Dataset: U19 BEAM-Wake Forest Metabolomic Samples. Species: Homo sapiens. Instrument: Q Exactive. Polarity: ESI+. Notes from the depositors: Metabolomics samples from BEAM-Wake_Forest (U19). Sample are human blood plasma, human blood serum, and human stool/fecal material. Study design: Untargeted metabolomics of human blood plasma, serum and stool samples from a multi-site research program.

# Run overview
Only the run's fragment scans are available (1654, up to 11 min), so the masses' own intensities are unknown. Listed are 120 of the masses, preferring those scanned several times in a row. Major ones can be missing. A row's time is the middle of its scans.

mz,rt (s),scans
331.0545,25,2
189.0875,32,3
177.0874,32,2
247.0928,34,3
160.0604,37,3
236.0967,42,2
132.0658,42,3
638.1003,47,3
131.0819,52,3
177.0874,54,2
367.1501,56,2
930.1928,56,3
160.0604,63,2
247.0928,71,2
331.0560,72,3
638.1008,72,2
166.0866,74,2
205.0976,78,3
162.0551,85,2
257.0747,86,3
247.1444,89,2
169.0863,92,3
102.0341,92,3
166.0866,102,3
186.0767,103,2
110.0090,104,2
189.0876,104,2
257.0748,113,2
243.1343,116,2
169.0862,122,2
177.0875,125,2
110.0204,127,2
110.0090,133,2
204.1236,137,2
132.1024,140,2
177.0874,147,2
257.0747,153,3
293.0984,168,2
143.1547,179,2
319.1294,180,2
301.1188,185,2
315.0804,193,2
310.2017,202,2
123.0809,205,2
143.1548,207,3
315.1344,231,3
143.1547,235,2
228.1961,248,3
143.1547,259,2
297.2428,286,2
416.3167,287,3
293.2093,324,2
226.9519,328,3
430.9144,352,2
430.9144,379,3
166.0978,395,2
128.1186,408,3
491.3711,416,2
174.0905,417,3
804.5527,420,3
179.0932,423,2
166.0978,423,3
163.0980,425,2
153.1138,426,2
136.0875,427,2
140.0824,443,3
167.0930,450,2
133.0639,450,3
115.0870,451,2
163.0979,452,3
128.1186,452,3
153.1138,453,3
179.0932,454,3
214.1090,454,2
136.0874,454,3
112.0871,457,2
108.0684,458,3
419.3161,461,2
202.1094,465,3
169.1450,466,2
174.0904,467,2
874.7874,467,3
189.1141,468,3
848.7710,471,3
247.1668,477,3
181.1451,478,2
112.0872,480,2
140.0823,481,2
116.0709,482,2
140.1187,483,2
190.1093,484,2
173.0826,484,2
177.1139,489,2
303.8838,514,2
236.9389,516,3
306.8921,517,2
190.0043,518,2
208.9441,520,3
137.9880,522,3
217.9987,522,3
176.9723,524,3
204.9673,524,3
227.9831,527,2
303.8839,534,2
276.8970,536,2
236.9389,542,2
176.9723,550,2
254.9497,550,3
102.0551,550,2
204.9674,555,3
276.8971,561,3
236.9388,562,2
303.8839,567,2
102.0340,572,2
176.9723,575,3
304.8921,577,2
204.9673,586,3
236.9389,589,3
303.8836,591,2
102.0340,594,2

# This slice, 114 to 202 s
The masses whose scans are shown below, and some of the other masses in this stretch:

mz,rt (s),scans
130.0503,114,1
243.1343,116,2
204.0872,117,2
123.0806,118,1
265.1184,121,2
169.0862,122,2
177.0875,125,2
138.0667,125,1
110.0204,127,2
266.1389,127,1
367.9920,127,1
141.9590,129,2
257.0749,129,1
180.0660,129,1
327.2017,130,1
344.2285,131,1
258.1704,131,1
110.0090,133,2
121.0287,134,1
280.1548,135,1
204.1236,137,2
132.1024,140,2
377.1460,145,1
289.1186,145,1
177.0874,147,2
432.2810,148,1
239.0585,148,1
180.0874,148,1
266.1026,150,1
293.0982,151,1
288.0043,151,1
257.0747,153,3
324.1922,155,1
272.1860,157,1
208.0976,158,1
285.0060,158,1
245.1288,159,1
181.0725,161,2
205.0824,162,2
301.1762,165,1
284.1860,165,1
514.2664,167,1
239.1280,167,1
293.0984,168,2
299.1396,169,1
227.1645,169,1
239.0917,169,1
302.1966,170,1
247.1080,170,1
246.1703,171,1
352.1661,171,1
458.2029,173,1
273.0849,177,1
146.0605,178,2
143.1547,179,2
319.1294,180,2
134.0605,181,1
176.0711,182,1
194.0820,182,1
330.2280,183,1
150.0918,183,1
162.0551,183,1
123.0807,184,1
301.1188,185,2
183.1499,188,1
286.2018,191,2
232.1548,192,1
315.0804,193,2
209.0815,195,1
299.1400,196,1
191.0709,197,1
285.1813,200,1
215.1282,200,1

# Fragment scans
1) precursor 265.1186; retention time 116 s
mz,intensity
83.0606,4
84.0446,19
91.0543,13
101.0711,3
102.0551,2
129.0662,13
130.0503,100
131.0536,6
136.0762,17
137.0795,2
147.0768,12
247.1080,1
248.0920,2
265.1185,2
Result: [M+H]+, C13H16N2O4, N=C(O)CCC(N=C(O)Cc1ccccc1)C(=O)O, Phenylacetylglutamine [level 2] A positional isomer or stereoisomer could give the same spectrum. Class: Organic acids and derivatives > Carboxylic acids and derivatives.
Annotated peaks: 265.1185 precursor; 248.0920 C13H14NO4+; 247.1080 C13H15N2O3+; 147.0768 C5H11N2O3+; 136.0762 C8H10NO+ (*N=C(O)Cc1ccccc1); 130.0503 C5H8NO3+ (*C(CCC(=N)O)C(=O)O); 129.0662 C5H9N2O2+; 102.0551 C4H8NO2+; 101.0711 C4H9N2O+; 91.0543 C7H7+ benzyl/tropylium; 84.0446 C4H6NO+; 83.0606 C4H7N2+

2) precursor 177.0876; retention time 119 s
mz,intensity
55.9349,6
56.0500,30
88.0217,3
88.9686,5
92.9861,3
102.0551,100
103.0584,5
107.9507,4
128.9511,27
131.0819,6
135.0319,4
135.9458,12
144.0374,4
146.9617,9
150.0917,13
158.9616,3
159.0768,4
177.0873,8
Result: Likely formula C6H12N2O4 ([M+H]+, ion C6H13N2O4+). Class: Carboxylic acids and derivatives.
Annotated peaks: 177.0873 precursor; 131.0819 C5H11N2O2+; 102.0551 C4H8NO2+; 56.0500 C3H6N+
Chance of each structure for C6H12N2O4 [M+H]+: 0.54 Ethylenediaminediacetic acid, O=C(O)CNCCNCC(=O)O; 0.05 2-amino-4-(2-aminoacetyl)oxybutanoic acid, NCC(=O)OCCC(N)C(=O)O; 0.41 something else

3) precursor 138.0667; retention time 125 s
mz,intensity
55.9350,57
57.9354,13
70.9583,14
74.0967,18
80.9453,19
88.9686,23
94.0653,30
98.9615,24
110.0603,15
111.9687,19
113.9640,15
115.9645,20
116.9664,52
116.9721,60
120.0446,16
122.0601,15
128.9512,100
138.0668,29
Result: Tentative composition C6H8N3O+. The call may need more than this one scan. Some main peaks are unassigned, so the spectrum may be mixed.

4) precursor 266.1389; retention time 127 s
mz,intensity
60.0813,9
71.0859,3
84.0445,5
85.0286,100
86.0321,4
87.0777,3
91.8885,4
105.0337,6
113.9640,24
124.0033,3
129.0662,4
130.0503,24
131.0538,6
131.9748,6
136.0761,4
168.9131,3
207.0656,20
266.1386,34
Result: The ion is C14H20NO4+.
Annotated peaks: 266.1386 precursor; 207.0656 C11H11O4+; 130.0503 C5H8NO3+; 105.0337 C7H5O+; 85.0286 C4H5O2+; 84.0445 C4H6NO+; 60.0813 C3H10N+

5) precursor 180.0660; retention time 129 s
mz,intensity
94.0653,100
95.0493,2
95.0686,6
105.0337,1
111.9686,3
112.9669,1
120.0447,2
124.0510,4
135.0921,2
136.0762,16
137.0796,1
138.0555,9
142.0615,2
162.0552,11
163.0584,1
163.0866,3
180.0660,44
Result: C9H9NO3, seen as [M+H]+. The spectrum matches 4-Acetamidobenzoic acid, CC(=O)Nc1ccc(C(=O)O)cc1 (MSI level 2). A positional isomer or stereoisomer could give the same spectrum. Compound class: Benzene and substituted derivatives.
Annotated peaks: 180.0660 precursor; 162.0552 C9H8NO2+; 138.0555 C7H8NO2+; 136.0762 C8H10NO+; 120.0447 C7H6NO+; 94.0653 C6H8N+

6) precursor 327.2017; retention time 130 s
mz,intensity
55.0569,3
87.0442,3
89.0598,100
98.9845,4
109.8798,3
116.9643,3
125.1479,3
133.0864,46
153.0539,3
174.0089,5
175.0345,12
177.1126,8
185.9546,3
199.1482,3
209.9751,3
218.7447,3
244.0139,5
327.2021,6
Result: Likely heptaethylene glycol, OCCOCCOCCOCCOCCOCCOCCO (C14H30O8, [M+H]+). Class: Organooxygen compounds. This scan alone may not settle the call.
Annotated peaks: 327.2021 precursor; 177.1126 C8H17O4+ (*CCOCCOCCOCCO); 133.0864 C6H13O3+ (*CCOCCOCCO); 89.0598 C4H9O2+ (*CCOCCO)
Chance of each structure for C14H30O8 [M+H]+: 0.73 heptaethylene glycol, OCCOCCOCCOCCOCCOCCOCCO; 0.27 something else

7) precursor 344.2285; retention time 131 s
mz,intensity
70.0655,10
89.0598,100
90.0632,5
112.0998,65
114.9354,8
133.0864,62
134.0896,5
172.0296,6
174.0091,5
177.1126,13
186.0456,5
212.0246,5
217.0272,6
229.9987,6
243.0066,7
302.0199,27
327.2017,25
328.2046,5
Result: Elutes with scan 6, and the two masses fit one molecule, C14H30O8, as [M+H]+ there and [M+NH4]+ here. Likely heptaethylene glycol, OCCOCCOCCOCCOCCOCCOCCO (C14H30O8, [M+NH4]+). Class: Organooxygen compounds.
Annotated peaks: 327.2017 C14H31O8+; 177.1126 C8H17O4+ (*CCOCCOCCOCCO); 133.0864 C6H13O3+ (*CCOCCOCCO); 89.0598 C4H9O2+ (*CCOCCO)
Chance of each structure for C14H30O8 [M+NH4]+: 0.74 heptaethylene glycol, OCCOCCOCCOCCOCCOCCOCCO; 0.26 something else

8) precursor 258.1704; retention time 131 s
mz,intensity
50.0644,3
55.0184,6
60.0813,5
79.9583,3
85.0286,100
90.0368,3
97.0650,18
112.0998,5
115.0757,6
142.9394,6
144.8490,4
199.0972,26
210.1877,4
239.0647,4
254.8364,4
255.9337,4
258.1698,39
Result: acylcarnitine; CAR 6:1; C13H23NO4; [M+H]+. Double-bond position and branching are not determined.
Annotated peaks: 258.1698 precursor; 199.0972 C10H15O4+; 115.0757 C6H11O2+; 97.0650 C6H9O+; 85.0286 C4H5O2+; 60.0813 C3H10N+; 55.0184 C3H3O+

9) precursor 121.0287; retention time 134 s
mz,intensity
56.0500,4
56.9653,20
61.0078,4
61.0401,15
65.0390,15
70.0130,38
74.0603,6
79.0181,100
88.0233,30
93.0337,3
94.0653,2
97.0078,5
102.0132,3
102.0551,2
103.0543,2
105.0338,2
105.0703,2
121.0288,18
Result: Tentatively Salicylic acid, O=C(O)c1ccccc1O (C7H6O3, [M+H-H2O]+).
Annotated peaks: 121.0288 precursor; 79.0181 C5H3O+; 65.0390 C5H5+
Chance of each structure for C7H6O3 [M+H-H2O]+: 0.51 Salicylic acid, O=C(O)c1ccccc1O; 0.49 something else

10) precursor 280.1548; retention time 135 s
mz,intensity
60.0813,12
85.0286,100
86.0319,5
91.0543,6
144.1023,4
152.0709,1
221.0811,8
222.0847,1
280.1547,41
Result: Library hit: Phenylacetyl-carnitine; C15H22NO4; [M]+; C[N+](C)(C)CC(CC(=O)O)OC(=O)Cc1ccccc1. Isomers are not excluded.
Annotated peaks: 280.1547 precursor; 221.0811 C12H13O4+ (*CC(CC(=O)O)OC(=O)Cc1ccccc1); 144.1023 C7H14NO2+; 91.0543 C7H7+ benzyl/tropylium; 85.0286 C4H5O2+ acylcarnitine marker; 60.0813 C3H10N+ protonated trimethylamine

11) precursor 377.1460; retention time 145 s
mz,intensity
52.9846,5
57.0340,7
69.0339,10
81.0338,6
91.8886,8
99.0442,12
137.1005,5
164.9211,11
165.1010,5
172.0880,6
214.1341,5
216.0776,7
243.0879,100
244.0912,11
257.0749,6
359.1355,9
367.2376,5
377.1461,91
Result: [M+H]+ of C17H20N4O6; probably Riboflavin, Cc1cc2nc3c(=O)[nH]c(=O)nc-3n(CC(O)C(O)C(O)CO)c2cc1C or a near isomer. Class: Pteridines and derivatives.
Annotated peaks: 377.1461 precursor; 359.1355 C17H19N4O5+; 243.0879 C12H11N4O2+; 216.0776 C11H10N3O2+; 214.1341 C13H16N3+; 172.0880 C10H10N3+; 99.0442 C5H7O2+; 81.0338 C5H5O+; 69.0339 C4H5O+; 57.0340 C3H5O+
Chance of each structure for C17H20N4O6 [M+H]+: 0.45 Riboflavin, Cc1cc2nc3c(=O)[nH]c(=O)nc-3n(CC(O)C(O)C(O)CO)c2cc1C; 0.06 Cc1ccc2c(nc3c(=O)[nH]c(=O)nc-3n2CC(O)C(O)C(O)CO)c1C; 0.49 something else

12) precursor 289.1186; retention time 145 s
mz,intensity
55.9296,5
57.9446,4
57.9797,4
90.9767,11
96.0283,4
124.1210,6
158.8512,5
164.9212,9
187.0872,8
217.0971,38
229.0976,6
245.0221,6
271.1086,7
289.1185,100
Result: Likely formula C15H16N2O4 ([M+H]+, ion C15H17N2O4+).
Annotated peaks: 289.1185 precursor; 271.1086 C15H15N2O3+; 229.0976 C13H13N2O2+; 217.0971 C12H13N2O2+; 187.0872 C11H11N2O+

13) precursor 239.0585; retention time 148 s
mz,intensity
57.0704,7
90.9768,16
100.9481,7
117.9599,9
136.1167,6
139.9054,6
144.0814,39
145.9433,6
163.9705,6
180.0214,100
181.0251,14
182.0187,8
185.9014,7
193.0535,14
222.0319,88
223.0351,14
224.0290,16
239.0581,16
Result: Likely formula C11H11ClN2O2 ([M+H]+, ion C11H12ClN2O2+).
Annotated peaks: 239.0581 precursor; 222.0319 C11H9ClNO2+; 193.0535 C10H10ClN2+; 180.0214 C9H7ClNO+; 144.0814 C10H10N+; 57.0704 C4H9+
Chance of each structure for C11H11ClN2O2 [M+H]+: 0.27 NC(Cc1c[nH]c2cc(Cl)ccc12)C(=O)O; 0.10 NC(Cc1c[nH]c2c(Cl)cccc12)C(=O)O; 0.06 2-amino-3-(4-chloro-1H-indol-3-yl)propanoic acid, NC(Cc1c[nH]c2cccc(Cl)c12)C(=O)O; 0.05 5-chloro-dl-tryptophan, NC(Cc1c[nH]c2ccc(Cl)cc12)C(=O)O; 0.52 something else

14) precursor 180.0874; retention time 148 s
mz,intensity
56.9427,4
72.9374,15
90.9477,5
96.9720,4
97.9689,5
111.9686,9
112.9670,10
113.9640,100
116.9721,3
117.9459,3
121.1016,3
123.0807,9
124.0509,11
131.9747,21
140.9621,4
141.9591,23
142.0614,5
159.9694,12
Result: Likely inorganic or metal-containing ion.

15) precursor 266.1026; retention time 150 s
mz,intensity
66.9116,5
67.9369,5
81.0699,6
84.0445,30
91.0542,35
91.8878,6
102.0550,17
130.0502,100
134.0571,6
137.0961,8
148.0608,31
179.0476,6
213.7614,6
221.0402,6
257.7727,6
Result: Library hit: N-Phenylacetylglutamic acid; C13H15NO5; [M+H]+; O=C(O)CCC(NC(=O)Cc1ccccc1)C(=O)O. (Carboxylic acids and derivatives).
Annotated peaks: 148.0608 C5H10NO4+ (*NC(CCC(=O)O)C(=O)O); 130.0502 C5H8NO3+; 102.0550 C4H8NO2+; 91.0542 C7H7+ benzyl/tropylium; 84.0445 C4H6NO+

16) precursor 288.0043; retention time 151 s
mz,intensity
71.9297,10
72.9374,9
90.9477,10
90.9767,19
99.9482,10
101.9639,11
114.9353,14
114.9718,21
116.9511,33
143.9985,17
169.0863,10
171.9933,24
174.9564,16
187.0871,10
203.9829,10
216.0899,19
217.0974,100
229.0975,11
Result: Reads as iron adduct ion (FeC8H12N2O6+).

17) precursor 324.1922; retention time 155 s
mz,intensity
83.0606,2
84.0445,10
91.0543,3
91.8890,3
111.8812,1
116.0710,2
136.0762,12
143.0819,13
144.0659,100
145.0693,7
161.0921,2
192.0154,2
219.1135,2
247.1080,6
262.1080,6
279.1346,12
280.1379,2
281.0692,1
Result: Tentative composition C16H26N3O4+. This ion alone may not settle the call.
Annotated peaks: 279.1346 C14H19N2O4+; 247.1080 C13H15N2O3+; 144.0659 C6H10NO3+; 143.0819 C6H11N2O2+; 136.0762 C8H10NO+; 84.0445 C4H6NO+

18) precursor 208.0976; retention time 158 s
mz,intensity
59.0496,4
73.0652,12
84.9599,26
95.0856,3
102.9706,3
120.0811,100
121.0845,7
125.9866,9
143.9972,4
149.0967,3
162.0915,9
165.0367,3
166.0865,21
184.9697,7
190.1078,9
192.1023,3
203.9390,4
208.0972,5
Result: Likely N-acetylphenylalanine, CC(=O)NC(Cc1ccccc1)C(=O)O (C11H13NO3, [M+H]+). Class: Carboxylic acids and derivatives.
Annotated peaks: 208.0972 precursor; 166.0865 C9H12NO2+; 162.0915 C10H12NO+; 120.0811 C8H10N+ phenylalanine immonium; 73.0652 C4H9O+; 59.0496 C3H7O+
Chance of each structure for C11H13NO3 [M+H]+: 0.89 N-acetylphenylalanine, CC(=O)NC(Cc1ccccc1)C(=O)O; 0.11 something else

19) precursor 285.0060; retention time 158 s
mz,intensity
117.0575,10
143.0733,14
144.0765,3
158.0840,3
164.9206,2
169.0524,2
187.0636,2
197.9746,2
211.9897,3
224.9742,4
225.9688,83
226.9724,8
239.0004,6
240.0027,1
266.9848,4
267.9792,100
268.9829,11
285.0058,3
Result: Candidate ion formulas, none certain: C6H10ClN4O5S+, score 0.13; C5H10N4O6PS+, score 0.09. Losses from the precursor: NH3 to 267.9792.

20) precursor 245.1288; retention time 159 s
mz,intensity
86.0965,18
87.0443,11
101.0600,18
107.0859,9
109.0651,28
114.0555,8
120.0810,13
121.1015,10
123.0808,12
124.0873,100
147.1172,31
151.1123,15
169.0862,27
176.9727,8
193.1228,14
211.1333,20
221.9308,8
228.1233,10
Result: Tentative composition C14H17N2O2+.

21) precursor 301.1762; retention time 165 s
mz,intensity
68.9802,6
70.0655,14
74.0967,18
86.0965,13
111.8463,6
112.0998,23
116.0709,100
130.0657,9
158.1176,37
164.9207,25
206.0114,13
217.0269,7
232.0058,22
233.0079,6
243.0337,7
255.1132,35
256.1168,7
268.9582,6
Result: Likely formula C14H24N2O5 ([M+H]+, ion C14H25N2O5+). Class: Carboxylic acids and derivatives.
Annotated peaks: 158.1176 C8H16NO2+; 130.0657 C9H8N+; 116.0709 C5H10NO2+; 86.0965 C5H12N+; 74.0967 C4H12N+; 70.0655 C4H8N+
Chance of each structure for C14H24N2O5 [M+H]+: 0.07 CCC(C)C(NC(=O)C(C)O)C(=O)N1CCCC1C(=O)O (in silico); 0.04 CC(C)CC(NC(=O)C(C)O)C(=O)N1CCCC1C(=O)O (in silico); 0.03 CCC(C)C(=O)NC(C(=O)N1CCCC1C(=O)O)C(C)O (in silico); 0.86 something else

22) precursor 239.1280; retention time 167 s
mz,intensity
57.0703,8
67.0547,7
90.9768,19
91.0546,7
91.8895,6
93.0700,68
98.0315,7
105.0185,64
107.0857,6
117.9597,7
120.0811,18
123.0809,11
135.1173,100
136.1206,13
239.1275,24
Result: Candidate ion formulas, none certain: C13H19O4+, score 0.62. Top candidate: [M+H]+ of C13H18O4. Assuming C13H19O4+: peaks explained: 135.1173 C10H15+, 123.0809 C8H11O+, 107.0857 C8H11+, 105.0185 C3H5O4+, 93.0700 C7H9+, 91.0546 C7H7+, 67.0547 C5H7+, 57.0703 C4H9+. Losses from the precursor: C6H10O4 to 93.0700.

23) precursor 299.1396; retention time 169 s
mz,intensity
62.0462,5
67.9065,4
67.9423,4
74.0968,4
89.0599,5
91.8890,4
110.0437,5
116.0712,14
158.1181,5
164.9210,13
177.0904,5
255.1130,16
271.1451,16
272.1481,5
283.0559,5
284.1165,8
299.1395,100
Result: Tentative composition C17H19N2O3+.
Annotated peaks: 299.1395 precursor; 284.1165 C16H16N2O3+•; 271.1451 C16H19N2O2+; 255.1130 C15H15N2O2+; 177.0904 C11H13O2+; 116.0712 C5H10NO2+; 74.0968 C4H12N+

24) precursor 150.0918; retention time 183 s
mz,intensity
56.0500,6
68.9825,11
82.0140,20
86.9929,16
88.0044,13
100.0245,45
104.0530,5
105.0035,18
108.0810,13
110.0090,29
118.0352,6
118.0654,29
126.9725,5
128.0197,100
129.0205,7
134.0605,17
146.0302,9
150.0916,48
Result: Tentative composition C9H12NO+. This ion alone may not settle the call. Some main peaks are unassigned, so the spectrum may be mixed.

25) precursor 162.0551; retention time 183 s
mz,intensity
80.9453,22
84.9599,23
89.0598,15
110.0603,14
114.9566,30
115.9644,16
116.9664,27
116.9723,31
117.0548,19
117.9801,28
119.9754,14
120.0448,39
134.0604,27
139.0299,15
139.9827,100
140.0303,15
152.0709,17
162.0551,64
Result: Tentative composition C9H8NO2+. May be an in-source fragment. Some main peaks are unassigned, so the spectrum may be mixed.

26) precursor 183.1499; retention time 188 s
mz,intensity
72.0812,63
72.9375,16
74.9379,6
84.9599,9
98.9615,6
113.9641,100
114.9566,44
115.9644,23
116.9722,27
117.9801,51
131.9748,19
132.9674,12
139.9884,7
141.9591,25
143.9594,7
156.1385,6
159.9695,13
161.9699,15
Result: Likely formula C10H18N2O ([M+H]+, ion C10H19N2O+). Some main peaks are unassigned, so the spectrum may be mixed.

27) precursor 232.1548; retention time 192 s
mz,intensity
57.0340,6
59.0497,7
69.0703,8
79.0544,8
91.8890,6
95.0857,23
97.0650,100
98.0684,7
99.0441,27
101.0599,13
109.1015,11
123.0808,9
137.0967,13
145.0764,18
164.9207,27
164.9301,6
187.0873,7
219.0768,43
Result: Likely formula C11H18O4 ([M+NH4]+, ion C11H22NO4+).
Annotated peaks: 137.0967 C9H13O+; 123.0808 C8H11O+; 109.1015 C8H13+; 101.0599 C5H9O2+; 99.0441 C5H7O2+; 97.0650 C6H9O+; 95.0857 C7H11+; 79.0544 C6H7+; 69.0703 C5H9+; 59.0497 C3H7O+; 57.0340 C3H5O+

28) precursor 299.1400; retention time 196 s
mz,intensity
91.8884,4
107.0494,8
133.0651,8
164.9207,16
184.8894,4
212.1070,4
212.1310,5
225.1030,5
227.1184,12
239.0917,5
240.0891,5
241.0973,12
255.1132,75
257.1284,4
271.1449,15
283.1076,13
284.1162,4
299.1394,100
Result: Likely formula C17H18N2O3 ([M+H]+, ion C17H19N2O3+).
Annotated peaks: 299.1394 precursor; 283.1076 C16H15N2O3+; 271.1449 C16H19N2O2+; 257.1284 C15H17N2O2+; 255.1132 C15H15N2O2+; 241.0973 C14H13N2O2+; 227.1184 C14H15N2O+; 225.1030 C14H13N2O+; 212.1070 C14H14NO+; 133.0651 C9H9O+; 107.0494 C7H7O+
Chance of each structure for C17H18N2O3 [M+H]+: 0.24 COc1c2c(cc3c(C)cc(=O)n(C)c13)c(C)cc(=O)n2C; 0.04 CCc1cc(=O)n(C)c2c3c4c(cc12)C(C)=CC(O)N4CO3; 0.72 something else

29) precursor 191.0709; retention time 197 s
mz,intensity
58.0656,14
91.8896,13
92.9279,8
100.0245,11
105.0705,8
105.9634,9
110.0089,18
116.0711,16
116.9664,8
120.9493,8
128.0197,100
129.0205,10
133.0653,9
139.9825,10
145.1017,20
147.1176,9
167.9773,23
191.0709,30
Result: Tentative composition C11H11O3+. This scan alone may not settle the call. Some main peaks are unassigned, so the spectrum may be mixed.

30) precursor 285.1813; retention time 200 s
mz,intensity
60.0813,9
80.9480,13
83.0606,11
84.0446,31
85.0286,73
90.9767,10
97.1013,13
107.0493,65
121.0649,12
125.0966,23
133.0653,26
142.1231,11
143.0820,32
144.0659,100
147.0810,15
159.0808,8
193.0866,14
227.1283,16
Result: Likely formula C14H24N2O4 ([M+H]+, ion C14H25N2O4+).
Annotated peaks: 227.1283 C12H19O4+; 193.0866 C11H13O3+; 159.0808 C11H11O+; 147.0810 C10H11O+; 144.0659 C6H10NO3+; 143.0820 C6H11N2O2+; 142.1231 C8H16NO+; 133.0653 C9H9O+; 125.0966 C8H13O+; 121.0649 C8H9O+; 107.0493 C7H7O+; 97.1013 C7H13+; 85.0286 C4H5O2+; 84.0446 C4H6NO+; 83.0606 C4H7N2+; 60.0813 C3H10N+
Chance of each structure for C14H24N2O4 [M+H]+: 0.19 CCCCCC=CC(=O)NC(CCC(N)=O)C(=O)OC (in silico); 0.81 something else

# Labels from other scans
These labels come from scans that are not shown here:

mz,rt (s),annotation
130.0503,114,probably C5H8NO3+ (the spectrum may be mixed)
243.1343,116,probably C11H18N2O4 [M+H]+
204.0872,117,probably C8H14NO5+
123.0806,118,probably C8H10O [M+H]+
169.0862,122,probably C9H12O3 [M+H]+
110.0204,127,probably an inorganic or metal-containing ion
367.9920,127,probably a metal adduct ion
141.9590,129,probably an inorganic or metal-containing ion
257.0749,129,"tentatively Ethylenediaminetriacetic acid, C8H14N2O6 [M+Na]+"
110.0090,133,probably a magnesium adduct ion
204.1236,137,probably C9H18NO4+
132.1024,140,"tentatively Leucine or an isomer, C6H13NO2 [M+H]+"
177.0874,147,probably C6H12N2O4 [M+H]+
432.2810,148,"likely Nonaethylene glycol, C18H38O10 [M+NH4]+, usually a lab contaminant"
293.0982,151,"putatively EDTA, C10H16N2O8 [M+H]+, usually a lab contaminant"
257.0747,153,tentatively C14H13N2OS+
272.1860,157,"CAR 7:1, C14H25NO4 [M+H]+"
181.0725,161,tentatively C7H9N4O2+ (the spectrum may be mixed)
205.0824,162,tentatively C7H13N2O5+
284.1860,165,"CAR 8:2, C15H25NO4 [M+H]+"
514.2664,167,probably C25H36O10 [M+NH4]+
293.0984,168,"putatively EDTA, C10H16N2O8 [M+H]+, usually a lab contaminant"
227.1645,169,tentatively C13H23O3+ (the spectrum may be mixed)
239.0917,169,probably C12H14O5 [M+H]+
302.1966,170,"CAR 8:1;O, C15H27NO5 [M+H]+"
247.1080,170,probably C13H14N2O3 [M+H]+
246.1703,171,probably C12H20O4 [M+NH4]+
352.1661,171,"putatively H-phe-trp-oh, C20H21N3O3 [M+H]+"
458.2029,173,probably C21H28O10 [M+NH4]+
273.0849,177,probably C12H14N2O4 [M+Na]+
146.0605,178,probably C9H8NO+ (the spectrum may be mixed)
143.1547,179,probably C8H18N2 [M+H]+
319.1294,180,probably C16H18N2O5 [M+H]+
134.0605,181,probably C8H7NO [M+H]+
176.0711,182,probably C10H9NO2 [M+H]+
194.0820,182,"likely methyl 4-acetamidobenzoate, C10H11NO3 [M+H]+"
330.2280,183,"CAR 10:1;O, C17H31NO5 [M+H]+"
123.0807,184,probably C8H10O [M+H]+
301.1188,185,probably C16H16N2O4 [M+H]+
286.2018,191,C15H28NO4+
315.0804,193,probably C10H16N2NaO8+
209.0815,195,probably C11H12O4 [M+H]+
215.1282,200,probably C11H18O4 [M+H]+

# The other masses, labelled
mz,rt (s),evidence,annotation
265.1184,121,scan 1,"putatively Phenylacetylglutamine, C13H16N2O4 [M+H]+"
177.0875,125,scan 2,probably C6H12N2O4 [M+H]+
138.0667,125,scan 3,tentatively C6H8N3O+ (the spectrum may be mixed)
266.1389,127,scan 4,C14H20NO4+
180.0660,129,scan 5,"putatively 4-Acetamidobenzoic acid, C9H9NO3 [M+H]+"
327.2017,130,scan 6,"likely heptaethylene glycol, C14H30O8 [M+H]+, usually a lab contaminant"
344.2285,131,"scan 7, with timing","probably [M+NH4]+ of the molecule that gives 327.2017 (likely heptaethylene glycol), usually a lab contaminant"
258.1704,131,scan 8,"CAR 6:1, C13H23NO4 [M+H]+"
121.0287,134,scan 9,"tentatively Salicylic acid, C7H6O3 [M+H-H2O]+"
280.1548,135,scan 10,"putatively Phenylacetyl-carnitine, C15H22NO4 [M]+"
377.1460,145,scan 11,"likely Riboflavin or an isomer, C17H20N4O6 [M+H]+"
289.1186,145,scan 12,probably C15H16N2O4 [M+H]+
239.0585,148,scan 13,probably C11H11ClN2O2 [M+H]+
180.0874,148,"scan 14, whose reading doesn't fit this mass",unknown
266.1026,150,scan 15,"putatively N-Phenylacetylglutamic acid, C13H15NO5 [M+H]+"
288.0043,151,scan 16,probably an iron adduct ion
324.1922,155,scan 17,tentatively C16H26N3O4+
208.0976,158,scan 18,"likely N-acetylphenylalanine, C11H13NO3 [M+H]+"
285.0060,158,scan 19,unknown
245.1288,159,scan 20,tentatively C14H17N2O2+
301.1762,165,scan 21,probably C14H24N2O5 [M+H]+
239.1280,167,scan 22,unknown
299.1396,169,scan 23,tentatively C17H19N2O3+
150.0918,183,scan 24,tentatively C9H12NO+ (the spectrum may be mixed)
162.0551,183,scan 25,tentatively C9H8NO2+ (the spectrum may be mixed)
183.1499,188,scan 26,probably C10H18N2O [M+H]+ (the spectrum may be mixed)
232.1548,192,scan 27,probably C11H18O4 [M+NH4]+
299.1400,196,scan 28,probably C17H18N2O3 [M+H]+
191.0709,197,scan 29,tentatively C11H11O3+ (the spectrum may be mixed)
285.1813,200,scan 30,probably C14H24N2O4 [M+H]+

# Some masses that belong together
- At 130 s, 2 masses probably come from one molecule, likely heptaethylene glycol (C14H30O8), usually a lab contaminant: 327.2017 [M+H]+ and 344.2285 [M+NH4]+.